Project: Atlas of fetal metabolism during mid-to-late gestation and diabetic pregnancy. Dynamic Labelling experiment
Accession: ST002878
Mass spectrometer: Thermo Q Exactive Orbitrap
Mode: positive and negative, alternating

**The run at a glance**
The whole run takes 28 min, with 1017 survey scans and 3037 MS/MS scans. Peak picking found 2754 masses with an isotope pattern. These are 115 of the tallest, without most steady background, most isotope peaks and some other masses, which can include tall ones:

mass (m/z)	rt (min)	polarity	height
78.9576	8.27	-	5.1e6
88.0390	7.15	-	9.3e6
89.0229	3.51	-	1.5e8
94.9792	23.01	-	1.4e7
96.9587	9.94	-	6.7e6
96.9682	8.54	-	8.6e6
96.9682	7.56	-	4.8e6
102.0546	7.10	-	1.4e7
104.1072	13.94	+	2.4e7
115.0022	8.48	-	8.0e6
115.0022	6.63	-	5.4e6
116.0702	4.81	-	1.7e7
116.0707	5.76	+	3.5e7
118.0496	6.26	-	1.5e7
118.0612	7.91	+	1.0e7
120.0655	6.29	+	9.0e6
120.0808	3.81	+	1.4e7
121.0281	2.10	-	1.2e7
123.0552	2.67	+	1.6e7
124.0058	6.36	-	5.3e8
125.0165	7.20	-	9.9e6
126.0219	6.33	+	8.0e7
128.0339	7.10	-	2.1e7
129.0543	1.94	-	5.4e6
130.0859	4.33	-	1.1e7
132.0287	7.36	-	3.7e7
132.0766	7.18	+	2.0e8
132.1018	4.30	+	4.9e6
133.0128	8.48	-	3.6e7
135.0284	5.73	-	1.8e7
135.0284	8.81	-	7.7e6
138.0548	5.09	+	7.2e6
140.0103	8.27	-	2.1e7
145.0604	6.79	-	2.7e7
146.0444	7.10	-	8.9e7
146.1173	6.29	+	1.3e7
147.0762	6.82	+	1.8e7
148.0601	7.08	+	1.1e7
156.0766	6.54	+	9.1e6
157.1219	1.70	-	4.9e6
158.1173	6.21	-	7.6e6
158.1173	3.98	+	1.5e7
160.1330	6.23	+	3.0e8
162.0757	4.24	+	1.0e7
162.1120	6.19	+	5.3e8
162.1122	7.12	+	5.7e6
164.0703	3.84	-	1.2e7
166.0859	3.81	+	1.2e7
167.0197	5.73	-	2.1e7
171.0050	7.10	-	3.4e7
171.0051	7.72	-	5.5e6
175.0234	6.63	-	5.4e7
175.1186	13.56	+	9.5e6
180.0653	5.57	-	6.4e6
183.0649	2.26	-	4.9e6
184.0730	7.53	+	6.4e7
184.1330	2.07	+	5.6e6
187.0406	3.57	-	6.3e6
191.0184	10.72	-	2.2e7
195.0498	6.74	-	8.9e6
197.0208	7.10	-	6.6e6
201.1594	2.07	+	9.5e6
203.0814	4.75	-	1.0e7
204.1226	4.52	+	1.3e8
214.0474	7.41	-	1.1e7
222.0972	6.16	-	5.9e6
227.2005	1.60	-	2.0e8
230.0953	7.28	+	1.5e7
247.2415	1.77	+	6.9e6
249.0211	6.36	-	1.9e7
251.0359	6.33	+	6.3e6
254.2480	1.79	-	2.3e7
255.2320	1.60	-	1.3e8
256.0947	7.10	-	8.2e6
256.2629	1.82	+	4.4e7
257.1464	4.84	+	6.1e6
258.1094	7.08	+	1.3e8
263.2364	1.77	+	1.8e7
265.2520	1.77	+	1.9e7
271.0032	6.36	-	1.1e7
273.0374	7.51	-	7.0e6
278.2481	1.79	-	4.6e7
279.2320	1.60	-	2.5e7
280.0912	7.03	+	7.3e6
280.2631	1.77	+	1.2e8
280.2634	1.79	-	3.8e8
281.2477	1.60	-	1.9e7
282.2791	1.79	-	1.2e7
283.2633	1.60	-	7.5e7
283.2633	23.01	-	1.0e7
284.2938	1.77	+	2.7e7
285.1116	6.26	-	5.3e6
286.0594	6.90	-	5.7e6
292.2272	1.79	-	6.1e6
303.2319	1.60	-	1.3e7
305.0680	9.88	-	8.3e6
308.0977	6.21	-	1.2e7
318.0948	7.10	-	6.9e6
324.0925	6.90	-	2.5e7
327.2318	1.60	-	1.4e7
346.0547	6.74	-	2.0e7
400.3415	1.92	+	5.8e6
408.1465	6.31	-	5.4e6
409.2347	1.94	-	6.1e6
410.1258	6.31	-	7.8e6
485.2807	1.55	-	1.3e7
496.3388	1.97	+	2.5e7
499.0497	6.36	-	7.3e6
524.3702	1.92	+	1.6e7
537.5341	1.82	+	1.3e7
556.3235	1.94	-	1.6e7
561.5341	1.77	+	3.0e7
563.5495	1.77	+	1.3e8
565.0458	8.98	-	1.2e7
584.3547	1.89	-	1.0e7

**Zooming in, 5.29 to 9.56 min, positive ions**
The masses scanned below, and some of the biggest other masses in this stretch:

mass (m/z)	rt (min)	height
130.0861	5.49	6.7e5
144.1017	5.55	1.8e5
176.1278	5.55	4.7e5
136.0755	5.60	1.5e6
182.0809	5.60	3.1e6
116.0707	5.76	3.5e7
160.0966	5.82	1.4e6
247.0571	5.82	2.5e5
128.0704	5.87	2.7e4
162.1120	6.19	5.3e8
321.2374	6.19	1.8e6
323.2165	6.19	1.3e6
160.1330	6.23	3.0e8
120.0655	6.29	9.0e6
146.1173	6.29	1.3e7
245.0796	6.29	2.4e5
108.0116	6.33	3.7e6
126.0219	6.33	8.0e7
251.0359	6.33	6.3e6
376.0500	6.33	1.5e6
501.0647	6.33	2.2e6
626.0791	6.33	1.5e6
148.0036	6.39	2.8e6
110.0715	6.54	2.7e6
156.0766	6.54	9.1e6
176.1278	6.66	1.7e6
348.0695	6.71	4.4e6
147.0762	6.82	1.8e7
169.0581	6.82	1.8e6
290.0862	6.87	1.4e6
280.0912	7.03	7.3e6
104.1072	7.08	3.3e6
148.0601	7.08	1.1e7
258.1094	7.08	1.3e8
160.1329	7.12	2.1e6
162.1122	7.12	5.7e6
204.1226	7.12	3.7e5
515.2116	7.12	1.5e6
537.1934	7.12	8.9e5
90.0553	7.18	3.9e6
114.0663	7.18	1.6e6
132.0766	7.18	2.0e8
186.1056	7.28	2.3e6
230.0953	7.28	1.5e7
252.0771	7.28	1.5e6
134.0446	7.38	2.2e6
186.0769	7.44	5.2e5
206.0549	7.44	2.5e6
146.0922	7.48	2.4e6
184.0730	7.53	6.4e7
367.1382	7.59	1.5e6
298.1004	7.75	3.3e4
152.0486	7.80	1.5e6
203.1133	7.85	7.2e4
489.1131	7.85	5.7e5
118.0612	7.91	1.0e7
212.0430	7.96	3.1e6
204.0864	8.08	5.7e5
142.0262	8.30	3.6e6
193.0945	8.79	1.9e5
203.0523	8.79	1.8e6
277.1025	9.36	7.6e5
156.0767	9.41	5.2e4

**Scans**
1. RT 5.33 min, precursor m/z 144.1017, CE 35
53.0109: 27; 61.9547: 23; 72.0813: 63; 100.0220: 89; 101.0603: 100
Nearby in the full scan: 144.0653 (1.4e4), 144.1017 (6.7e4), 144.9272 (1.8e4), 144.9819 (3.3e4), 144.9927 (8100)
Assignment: The ion is C7H14NO2+.
Assigned peaks:
- 72.0813: C4H10N+ loss of C3H4O2
- 101.0603: C5H9O2+ loss of C2H5N

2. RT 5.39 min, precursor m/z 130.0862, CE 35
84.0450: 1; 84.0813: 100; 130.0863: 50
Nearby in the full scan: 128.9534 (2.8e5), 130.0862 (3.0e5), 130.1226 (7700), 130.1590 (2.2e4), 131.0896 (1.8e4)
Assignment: Likely formula C6H11NO2 ([M+H]+, ion C6H12NO2+). Likely class: Carboxylic acids and derivatives.
Assigned peaks:
- 84.0813: C5H10N+ loss of CH2O2
- 130.0863: C6H12NO2+ precursor
Ranked candidates for C6H11NO2 [M+H]+:
- Pipecolic acid, O=C(O)C1CCCCN1 (9%)
- cycloleucine, NC1(C(=O)O)CCCC1 (4%)
- none of these (87%)

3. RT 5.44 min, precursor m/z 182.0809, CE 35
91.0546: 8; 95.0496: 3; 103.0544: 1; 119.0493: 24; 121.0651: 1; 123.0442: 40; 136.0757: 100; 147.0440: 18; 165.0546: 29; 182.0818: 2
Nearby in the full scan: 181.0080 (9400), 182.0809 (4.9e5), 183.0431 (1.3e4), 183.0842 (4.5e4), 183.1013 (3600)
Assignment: [M+H]+, C9H11NO3, c1cc(O)ccc1CC(N)C(=O)O, Tyrosine [level 2]. Belongs to Organic acids and derivatives / Carboxylic acids and derivatives.
Assigned peaks:
- 91.0546: C7H7+ loss of C2H5NO3
- 95.0496: C6H7O+ loss of C3H5NO2
- 103.0544: C8H7+ loss of CH5NO3
- 119.0493: C8H7O+ loss of CH5NO2
- 121.0651: C8H9O+ loss of CH3NO2
- 123.0442: C7H7O2+ loss of C2H5NO
- 136.0757: C8H10NO+ loss of CH2O2
- 147.0440: C9H7O2+ loss of H2O + NH3
- 165.0546: C9H9O3+ loss of NH3
- 182.0818: C9H12NO3+ precursor

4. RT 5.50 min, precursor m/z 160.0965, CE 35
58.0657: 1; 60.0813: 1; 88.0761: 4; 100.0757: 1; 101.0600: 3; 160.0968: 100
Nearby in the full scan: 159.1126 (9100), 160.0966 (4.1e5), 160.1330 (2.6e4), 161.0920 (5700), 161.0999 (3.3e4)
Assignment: The ion is C7H14NO3+.
Assigned peaks:
- 58.0657: C3H8N+
- 60.0813: C3H10N+
- 88.0761: C4H10NO+ loss of C3H4O2
- 100.0757: C5H10NO+ loss of C2H4O2
- 101.0600: C5H9O2+ loss of C2H5NO
- 160.0968: C7H14NO3+ precursor

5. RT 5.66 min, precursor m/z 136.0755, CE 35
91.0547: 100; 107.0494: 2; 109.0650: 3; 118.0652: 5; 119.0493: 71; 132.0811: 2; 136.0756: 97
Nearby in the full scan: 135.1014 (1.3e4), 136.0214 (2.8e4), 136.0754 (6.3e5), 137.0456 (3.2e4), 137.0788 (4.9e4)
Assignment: This mass peaks at the same time as that of scan 3, which has this ion among its fragments, so it may be a piece formed before the scan. Going by this scan only: The ion is C8H10NO+.
Assigned peaks:
- 91.0547: C7H7+ loss of CH3NO
- 118.0652: C8H8N+ loss of H2O
- 119.0493: C8H7O+ loss of NH3
- 136.0756: C8H10NO+ precursor

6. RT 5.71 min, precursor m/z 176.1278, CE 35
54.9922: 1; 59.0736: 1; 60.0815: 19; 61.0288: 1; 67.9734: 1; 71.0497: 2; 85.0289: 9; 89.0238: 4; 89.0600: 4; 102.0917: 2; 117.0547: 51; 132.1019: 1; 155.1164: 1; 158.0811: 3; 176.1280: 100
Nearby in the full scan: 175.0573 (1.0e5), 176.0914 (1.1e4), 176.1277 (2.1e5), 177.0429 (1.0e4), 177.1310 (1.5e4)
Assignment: The ion is C8H18NO3+.
Assigned peaks:
- 60.0815: C3H10N+
- 71.0497: C4H7O+
- 85.0289: C4H5O2+
- 89.0238: C3H5O3+ loss of C5H13N
- 89.0600: C4H9O2+ loss of C4H9NO
- 117.0547: C5H9O3+ loss of C3H9N
- 176.1280: C8H18NO3+ precursor
Ranked candidates for C8H18NO3 [M]+:
- (3-carboxy-3-methoxypropyl)-trimethylazanium, COC(CC[N+](C)(C)C)C(=O)O (14%)
- COC(=O)C(O)CC[N+](C)(C)C (in silico) (6%)
- none of these (80%)

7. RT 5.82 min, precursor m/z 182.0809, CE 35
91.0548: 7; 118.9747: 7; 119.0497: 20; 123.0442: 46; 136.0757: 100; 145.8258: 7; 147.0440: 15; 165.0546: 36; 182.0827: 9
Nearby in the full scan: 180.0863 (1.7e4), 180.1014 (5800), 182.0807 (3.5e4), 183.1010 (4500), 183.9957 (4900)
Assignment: [M+H]+ of C9H11NO3: Tyrosine, NC(Cc1ccc(O)cc1)C(=O)O. Likely class: Carboxylic acids and derivatives.
Assigned peaks:
- 91.0548: C7H7+ benzyl/tropylium
- 119.0497: C8H7O+ loss of CH5NO2
- 123.0442: C7H7O2+ loss of C2H5NO
- 136.0757: C8H10NO+ tyrosine immonium
- 147.0440: C9H7O2+ loss of H2O + NH3
- 165.0546: C9H9O3+ loss of NH3
- 182.0827: C9H12NO3+ precursor
Ranked candidates for C9H11NO3 [M+H]+:
- Tyrosine, NC(Cc1ccc(O)cc1)C(=O)O (91%)
- none of these (9%)

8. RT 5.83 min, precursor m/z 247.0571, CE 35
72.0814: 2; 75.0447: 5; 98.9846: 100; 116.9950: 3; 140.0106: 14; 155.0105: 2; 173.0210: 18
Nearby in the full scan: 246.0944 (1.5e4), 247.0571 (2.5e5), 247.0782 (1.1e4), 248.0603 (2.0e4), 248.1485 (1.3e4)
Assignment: Likely glycero-3-phospho-(1'-glycerol), O=P(O)(OCC(O)CO)OCC(O)CO (C6H15O8P, [M+H]+).
Assigned peaks:
- 75.0447: C3H7O2+
- 98.9846: H4O4P+
- 140.0106: C6H4O4+•
- 173.0210: C3H10O6P+ loss of C3H6O2
Ranked candidates for C6H15O8P [M+H]+:
- glycero-3-phospho-(1'-glycerol), O=P(O)(OCC(O)CO)OCC(O)CO (72%)
- O=P(O)(OCC(O)CO)OC(CO)CO (4%)
- none of these (24%)

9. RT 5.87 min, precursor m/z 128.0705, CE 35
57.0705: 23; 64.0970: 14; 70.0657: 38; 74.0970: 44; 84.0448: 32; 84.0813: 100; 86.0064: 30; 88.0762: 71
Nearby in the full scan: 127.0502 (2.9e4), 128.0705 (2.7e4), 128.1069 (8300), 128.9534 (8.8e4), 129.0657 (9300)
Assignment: The ion is C6H10NO2+.
Assigned peaks:
- 57.0705: C4H9+ loss of C2HNO2
- 70.0657: C4H8N+ loss of C2H2O2
- 84.0448: C4H6NO+ loss of C2H4O
- 84.0813: C5H10N+ loss of CO2

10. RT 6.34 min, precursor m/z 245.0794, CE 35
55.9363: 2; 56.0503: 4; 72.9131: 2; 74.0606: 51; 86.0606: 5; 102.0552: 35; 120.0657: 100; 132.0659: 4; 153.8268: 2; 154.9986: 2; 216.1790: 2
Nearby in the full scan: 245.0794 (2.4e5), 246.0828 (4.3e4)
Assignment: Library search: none. Formula: undetermined. By mass alone: 120.0657 C4H10NO3+, 102.0552 C4H8NO2+, 86.0606 C4H8NO+, 74.0606 C3H8NO+.

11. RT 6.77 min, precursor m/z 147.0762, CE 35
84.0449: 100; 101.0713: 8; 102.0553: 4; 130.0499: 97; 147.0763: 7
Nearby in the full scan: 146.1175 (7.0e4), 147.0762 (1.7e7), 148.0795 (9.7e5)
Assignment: [M+H]+ of C5H10N2O3: Glutamine, NC(=O)CCC(N)C(=O)O. Likely class: Carboxylic acids and derivatives.
Assigned peaks:
- 84.0449: C4H6NO+ loss of CH5NO2
- 101.0713: C4H9N2O+ loss of CH2O2
- 102.0553: C4H8NO2+ loss of CH3NO
- 130.0499: C5H8NO3+ loss of NH3
- 147.0763: C5H11N2O3+ precursor
Ranked candidates for C5H10N2O3 [M+H]+:
- Glutamine, NC(=O)CCC(N)C(=O)O (91%)
- none of these (9%)

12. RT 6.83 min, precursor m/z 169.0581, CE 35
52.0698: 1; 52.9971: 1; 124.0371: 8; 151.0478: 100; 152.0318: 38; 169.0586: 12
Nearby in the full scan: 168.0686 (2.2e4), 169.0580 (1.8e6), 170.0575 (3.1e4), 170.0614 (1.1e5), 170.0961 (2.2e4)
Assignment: Elutes with scan 11, and together they fit one molecule, C5H10N2O3, as [M+H]+ there and [M+Na]+ here. [M+Na]+ of C5H10N2O3: Glutamine, NC(=O)CCC(N)C(=O)O. Likely class: Carboxylic acids and derivatives.
Assigned peaks:
- 124.0371: C4H7NNaO2+ loss of CH3NO
- 151.0478: C5H8N2NaO2+ loss of H2O
- 152.0318: C5H7NNaO3+ loss of NH3
- 169.0586: C5H10N2NaO3+ precursor
Ranked candidates for C5H10N2O3 [M+Na]+:
- Glutamine, NC(=O)CCC(N)C(=O)O (94%)
- none of these (6%)

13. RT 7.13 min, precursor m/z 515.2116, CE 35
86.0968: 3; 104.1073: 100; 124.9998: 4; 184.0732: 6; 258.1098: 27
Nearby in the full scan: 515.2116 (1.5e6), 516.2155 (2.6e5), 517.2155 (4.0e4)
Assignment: The ion is C16H41N2O12P2+. Likely class: Glycerophospholipids.
Assigned peaks:
- 104.1073: C5H14NO+
- 184.0732: C5H15NO4P+
- 258.1098: C8H21NO6P+

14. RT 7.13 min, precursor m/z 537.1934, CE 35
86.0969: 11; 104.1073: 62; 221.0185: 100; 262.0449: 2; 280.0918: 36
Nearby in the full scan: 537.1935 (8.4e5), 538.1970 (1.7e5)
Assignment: The ion is C16H40N2NaO12P2+. Likely class: Glycerophospholipids.
Assigned peaks:
- 86.0969: C5H12N+
- 104.1073: C5H14NO+
- 280.0918: C8H20NNaO6P+

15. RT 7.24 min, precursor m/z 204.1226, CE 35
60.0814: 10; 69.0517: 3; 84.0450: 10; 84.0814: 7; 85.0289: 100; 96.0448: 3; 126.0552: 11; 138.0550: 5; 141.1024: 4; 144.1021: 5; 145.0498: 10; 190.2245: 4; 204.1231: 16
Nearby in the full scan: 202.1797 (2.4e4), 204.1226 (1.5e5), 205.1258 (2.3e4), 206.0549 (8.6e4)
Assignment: Acetylcarnitine, C9H17NO4, [M+H]+, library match (level 2). SMILES O=C([O-])CC(C[N+](C)(C)C)OC(C)=O. Compound class: Fatty Acyls.
Assigned peaks:
- 60.0814: C3H10N+ protonated trimethylamine
- 84.0814: C5H10N+
- 85.0289: C4H5O2+ acylcarnitine marker
- 144.1021: C7H14NO2+ loss of C2H4O2
- 145.0498: C6H9O4+ loss of C3H9N
- 204.1231: C9H18NO4+ precursor

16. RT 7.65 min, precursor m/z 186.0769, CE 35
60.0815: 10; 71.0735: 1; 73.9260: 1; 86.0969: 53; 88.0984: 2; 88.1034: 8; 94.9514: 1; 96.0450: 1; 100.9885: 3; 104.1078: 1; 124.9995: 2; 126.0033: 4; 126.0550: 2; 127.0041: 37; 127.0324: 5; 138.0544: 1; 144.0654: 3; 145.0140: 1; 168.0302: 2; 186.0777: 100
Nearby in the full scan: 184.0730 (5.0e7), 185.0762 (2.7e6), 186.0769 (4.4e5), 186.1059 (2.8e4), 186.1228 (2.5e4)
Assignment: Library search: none. Formula: undetermined. Losses from the precursor: C3H9N to 127.0041. By mass alone: 60.0815 C3H10N+.

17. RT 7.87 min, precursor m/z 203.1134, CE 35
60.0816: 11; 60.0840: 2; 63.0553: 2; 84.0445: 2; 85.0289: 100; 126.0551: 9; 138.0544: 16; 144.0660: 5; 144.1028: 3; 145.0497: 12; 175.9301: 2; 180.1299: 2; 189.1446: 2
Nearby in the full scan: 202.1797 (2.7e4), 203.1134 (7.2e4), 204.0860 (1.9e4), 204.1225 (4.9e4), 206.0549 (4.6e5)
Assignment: Best ion formula, uncertain: C7H15N4O3+.
Assigned peaks:
- 60.0816: C3H10N+
- 85.0289: C4H5O2+
- 126.0551: C6H8NO2+ loss of CH7N3O
- 144.0660: C6H10NO3+ loss of CH5N3

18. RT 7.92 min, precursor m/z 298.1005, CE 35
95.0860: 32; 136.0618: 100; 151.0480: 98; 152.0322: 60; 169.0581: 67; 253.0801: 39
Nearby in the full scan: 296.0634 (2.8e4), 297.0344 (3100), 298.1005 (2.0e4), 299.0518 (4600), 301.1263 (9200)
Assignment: [M+Na]+ of C10H17N3O6: gamma-Glutamylglutamine, NC(=O)CCC(NC(=O)CCC(N)C(=O)O)C(=O)O, or an isomer much like it. Likely class: Carboxylic acids and derivatives.
Assigned peaks:
- 95.0860: C7H11+
- 151.0480: C5H8N2NaO2+
- 152.0322: C5H7NNaO3+
- 169.0581: C5H10N2NaO3+
- 253.0801: C9H14N2NaO5+ loss of CH3NO
Ranked candidates for C10H17N3O6 [M+Na]+:
- gamma-Glutamylglutamine, NC(=O)CCC(NC(=O)CCC(N)C(=O)O)C(=O)O (24%)
- GEQ dipeptide, NC(CCC(=O)NC(=O)CCC(N)C(=O)O)C(=O)O (8%)
- none of these (68%)

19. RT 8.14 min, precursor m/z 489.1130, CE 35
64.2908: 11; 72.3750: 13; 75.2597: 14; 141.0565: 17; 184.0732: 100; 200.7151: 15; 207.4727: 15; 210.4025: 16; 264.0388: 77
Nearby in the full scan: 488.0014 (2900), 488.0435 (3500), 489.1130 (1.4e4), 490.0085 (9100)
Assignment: The ion is C14H27N4O11P2+. Likely class: Pyrimidine nucleotides.
Assigned peaks:
- 141.0565: C10H7N+•
- 184.0732: C5H15NO4P+

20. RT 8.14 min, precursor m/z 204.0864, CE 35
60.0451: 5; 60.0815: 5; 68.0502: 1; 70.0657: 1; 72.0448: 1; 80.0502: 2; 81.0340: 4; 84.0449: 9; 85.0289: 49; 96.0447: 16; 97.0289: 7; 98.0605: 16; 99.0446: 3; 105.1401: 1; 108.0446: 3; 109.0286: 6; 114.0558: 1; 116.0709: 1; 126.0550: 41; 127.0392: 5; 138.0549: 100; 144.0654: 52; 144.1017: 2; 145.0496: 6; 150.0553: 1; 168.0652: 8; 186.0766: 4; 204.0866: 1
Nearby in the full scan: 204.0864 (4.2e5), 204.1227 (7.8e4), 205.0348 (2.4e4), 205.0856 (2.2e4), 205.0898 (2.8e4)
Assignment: The ion is C8H14NO5+. Likely class: Organooxygen compounds.
Assigned peaks:
- 60.0451: C2H6NO+
- 60.0815: C3H10N+
- 84.0449: C4H6NO+
- 85.0289: C4H5O2+
- 96.0447: C5H6NO+
- 97.0289: C5H5O2+
- 98.0605: C5H8NO+
- 109.0286: C6H5O2+
- 126.0550: C6H8NO2+ loss of C2H6O3
- 127.0392: C6H7O3+ loss of C2H7NO2
- 138.0549: C7H8NO2+
- 144.0654: C6H10NO3+ loss of C2H4O2
- 145.0496: C6H9O4+ loss of C2H5NO
- 168.0652: C8H10NO3+ loss of 2 H2O
- 204.0866: C8H14NO5+ precursor

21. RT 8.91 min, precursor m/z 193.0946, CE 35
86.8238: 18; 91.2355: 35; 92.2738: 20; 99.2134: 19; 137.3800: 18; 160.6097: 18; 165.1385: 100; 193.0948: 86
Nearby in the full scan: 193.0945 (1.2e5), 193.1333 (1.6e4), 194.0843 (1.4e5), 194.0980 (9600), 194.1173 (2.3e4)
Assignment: The ion is C8H14N2NaO2+. Another ion of the same compound would help confirm this. Some main peaks are unassigned, so the spectrum may be mixed.

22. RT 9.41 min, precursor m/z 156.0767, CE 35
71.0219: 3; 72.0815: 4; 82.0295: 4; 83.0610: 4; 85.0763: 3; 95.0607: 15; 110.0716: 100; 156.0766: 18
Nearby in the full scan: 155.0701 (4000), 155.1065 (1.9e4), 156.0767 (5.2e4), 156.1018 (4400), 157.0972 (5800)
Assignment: Likely histidine, NC(Cc1c[nH]cn1)C(=O)O (C6H9N3O2, [M+H]+). Likely class: Carboxylic acids and derivatives.
Assigned peaks:
- 72.0815: C4H10N+ loss of C2N2O2
- 82.0295: C4H4NO+ loss of C2H6N2O
- 95.0607: C5H7N2+ loss of CH3NO2
- 110.0716: C5H8N3+ histidine immonium
- 156.0766: C6H10N3O2+ precursor
Ranked candidates for C6H9N3O2 [M+H]+:
- histidine, NC(Cc1c[nH]cn1)C(=O)O (89%)
- none of these (11%)

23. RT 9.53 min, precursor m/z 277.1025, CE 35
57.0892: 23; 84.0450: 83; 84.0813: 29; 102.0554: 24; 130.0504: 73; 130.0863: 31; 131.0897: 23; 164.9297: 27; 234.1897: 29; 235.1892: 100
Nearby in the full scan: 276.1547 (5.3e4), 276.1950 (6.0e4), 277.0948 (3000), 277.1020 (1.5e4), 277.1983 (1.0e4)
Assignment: Best ion formula, uncertain: C10H17N2O7+. Likely class: Carboxylic acids and derivatives. The spectrum may be mixed.
Assigned peaks:
- 84.0450: C4H6NO+
- 84.0813: C5H10N+
- 102.0554: C4H8NO2+
- 130.0504: C5H8NO3+
- 130.0863: C6H12NO2+
Ranked candidates for C10H16N2O7 [M+H]+:
- .gamma.-Glutamyl-L-glutamic Acid, NC(CCC(=O)NC(CCC(=O)O)C(=O)O)C(=O)O (29%)
- NC(CCC(=O)OC(=O)CCC(N)C(=O)O)C(=O)O (3%)
- none of these (68%)

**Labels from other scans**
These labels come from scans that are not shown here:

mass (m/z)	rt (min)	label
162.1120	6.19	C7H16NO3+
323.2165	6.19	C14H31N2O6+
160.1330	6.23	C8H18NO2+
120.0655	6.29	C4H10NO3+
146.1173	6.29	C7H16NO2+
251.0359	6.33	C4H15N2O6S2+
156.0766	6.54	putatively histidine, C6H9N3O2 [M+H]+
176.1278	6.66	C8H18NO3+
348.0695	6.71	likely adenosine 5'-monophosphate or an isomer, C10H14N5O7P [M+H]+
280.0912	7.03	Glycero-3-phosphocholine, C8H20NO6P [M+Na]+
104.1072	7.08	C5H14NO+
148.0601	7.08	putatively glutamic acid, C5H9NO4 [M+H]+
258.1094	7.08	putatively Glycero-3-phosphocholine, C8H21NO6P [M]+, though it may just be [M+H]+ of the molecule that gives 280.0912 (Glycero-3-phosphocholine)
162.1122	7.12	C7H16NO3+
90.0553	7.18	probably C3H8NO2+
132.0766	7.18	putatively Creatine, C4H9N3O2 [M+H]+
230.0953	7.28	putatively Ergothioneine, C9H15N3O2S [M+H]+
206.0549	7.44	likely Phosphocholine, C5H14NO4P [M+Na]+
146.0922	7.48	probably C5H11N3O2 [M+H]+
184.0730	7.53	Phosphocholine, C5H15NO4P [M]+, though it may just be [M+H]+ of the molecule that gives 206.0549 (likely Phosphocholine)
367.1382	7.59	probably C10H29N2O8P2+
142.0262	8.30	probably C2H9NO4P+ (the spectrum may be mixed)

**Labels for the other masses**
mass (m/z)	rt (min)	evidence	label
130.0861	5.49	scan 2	probably C6H11NO2 [M+H]+
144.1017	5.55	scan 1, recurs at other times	C7H14NO2+ (perhaps background, or a peak's tail)
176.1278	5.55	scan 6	C8H18NO3+
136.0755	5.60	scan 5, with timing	C8H10NO+, probably an in-source fragment of the molecule that gives 182.0809 (putatively Tyrosine)
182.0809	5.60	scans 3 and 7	putatively Tyrosine, C9H11NO3 [M+H]+
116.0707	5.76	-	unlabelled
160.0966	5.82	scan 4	C7H14NO3+
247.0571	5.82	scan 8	likely glycero-3-phospho-(1'-glycerol), C6H15O8P [M+H]+
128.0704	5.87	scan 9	C6H10NO2+
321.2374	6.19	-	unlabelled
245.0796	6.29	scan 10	unlabelled
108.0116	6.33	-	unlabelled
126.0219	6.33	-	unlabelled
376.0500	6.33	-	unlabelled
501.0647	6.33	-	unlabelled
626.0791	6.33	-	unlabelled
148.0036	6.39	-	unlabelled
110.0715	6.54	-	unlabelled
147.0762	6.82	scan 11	Glutamine, C5H10N2O3 [M+H]+
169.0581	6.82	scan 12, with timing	probably [M+Na]+ of the molecule that gives 147.0762 (Glutamine)
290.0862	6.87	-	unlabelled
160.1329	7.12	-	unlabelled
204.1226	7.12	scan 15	putatively Acetylcarnitine, C9H17NO4 [M+H]+
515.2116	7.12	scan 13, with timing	probably [2M+H]+ of the molecule that gives 280.0912 (Glycero-3-phosphocholine)
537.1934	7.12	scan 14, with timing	probably [2M+Na]+ of the molecule that gives 280.0912 (Glycero-3-phosphocholine)
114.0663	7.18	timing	probably [M+H-H2O]+ of the molecule that gives 132.0766 (putatively Creatine)
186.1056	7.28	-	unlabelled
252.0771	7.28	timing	probably [M+Na]+ of the molecule that gives 230.0953 (putatively Ergothioneine)
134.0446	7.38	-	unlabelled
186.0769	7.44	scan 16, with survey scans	probably an isotope peak of 184.0730
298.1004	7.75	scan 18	gamma-Glutamylglutamine or an isomer, C10H17N3O6 [M+Na]+
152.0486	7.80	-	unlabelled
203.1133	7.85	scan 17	tentatively C7H15N4O3+
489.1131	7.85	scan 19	C14H27N4O11P2+
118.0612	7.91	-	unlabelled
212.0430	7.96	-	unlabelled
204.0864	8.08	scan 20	C8H14NO5+
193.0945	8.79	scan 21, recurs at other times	probably C8H14N2NaO2+ (the spectrum may be mixed) (perhaps background, or a peak's tail)
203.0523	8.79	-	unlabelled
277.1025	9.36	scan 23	tentatively C10H17N2O7+ (the spectrum may be mixed)
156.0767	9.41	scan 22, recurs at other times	likely histidine, C6H9N3O2 [M+H]+ (perhaps background, or a peak's tail)

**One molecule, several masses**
- At 5.60 min, 2 masses probably come from one molecule, putatively Tyrosine (C9H11NO3): 182.0809 [M+H]+ and 136.0755 fragment.
- At 6.82 min, 2 masses probably come from one molecule, Glutamine (C5H10N2O3): 147.0762 [M+H]+ and 169.0581 [M+Na]+.
- At 7.03 min, 3 masses probably come from one molecule, Glycero-3-phosphocholine (C8H20NO6P): 280.0912 [M+Na]+, 515.2116 [2M+H]+ and 537.1934 [2M+Na]+.
- At 7.18 min, 2 masses probably come from one molecule, putatively Creatine (C4H9N3O2): 132.0766 [M+H]+ and 114.0663 [M+H-H2O]+.
- At 7.28 min, 2 masses probably come from one molecule, putatively Ergothioneine (C9H15N3O2S): 230.0953 [M+H]+ and 252.0771 [M+Na]+.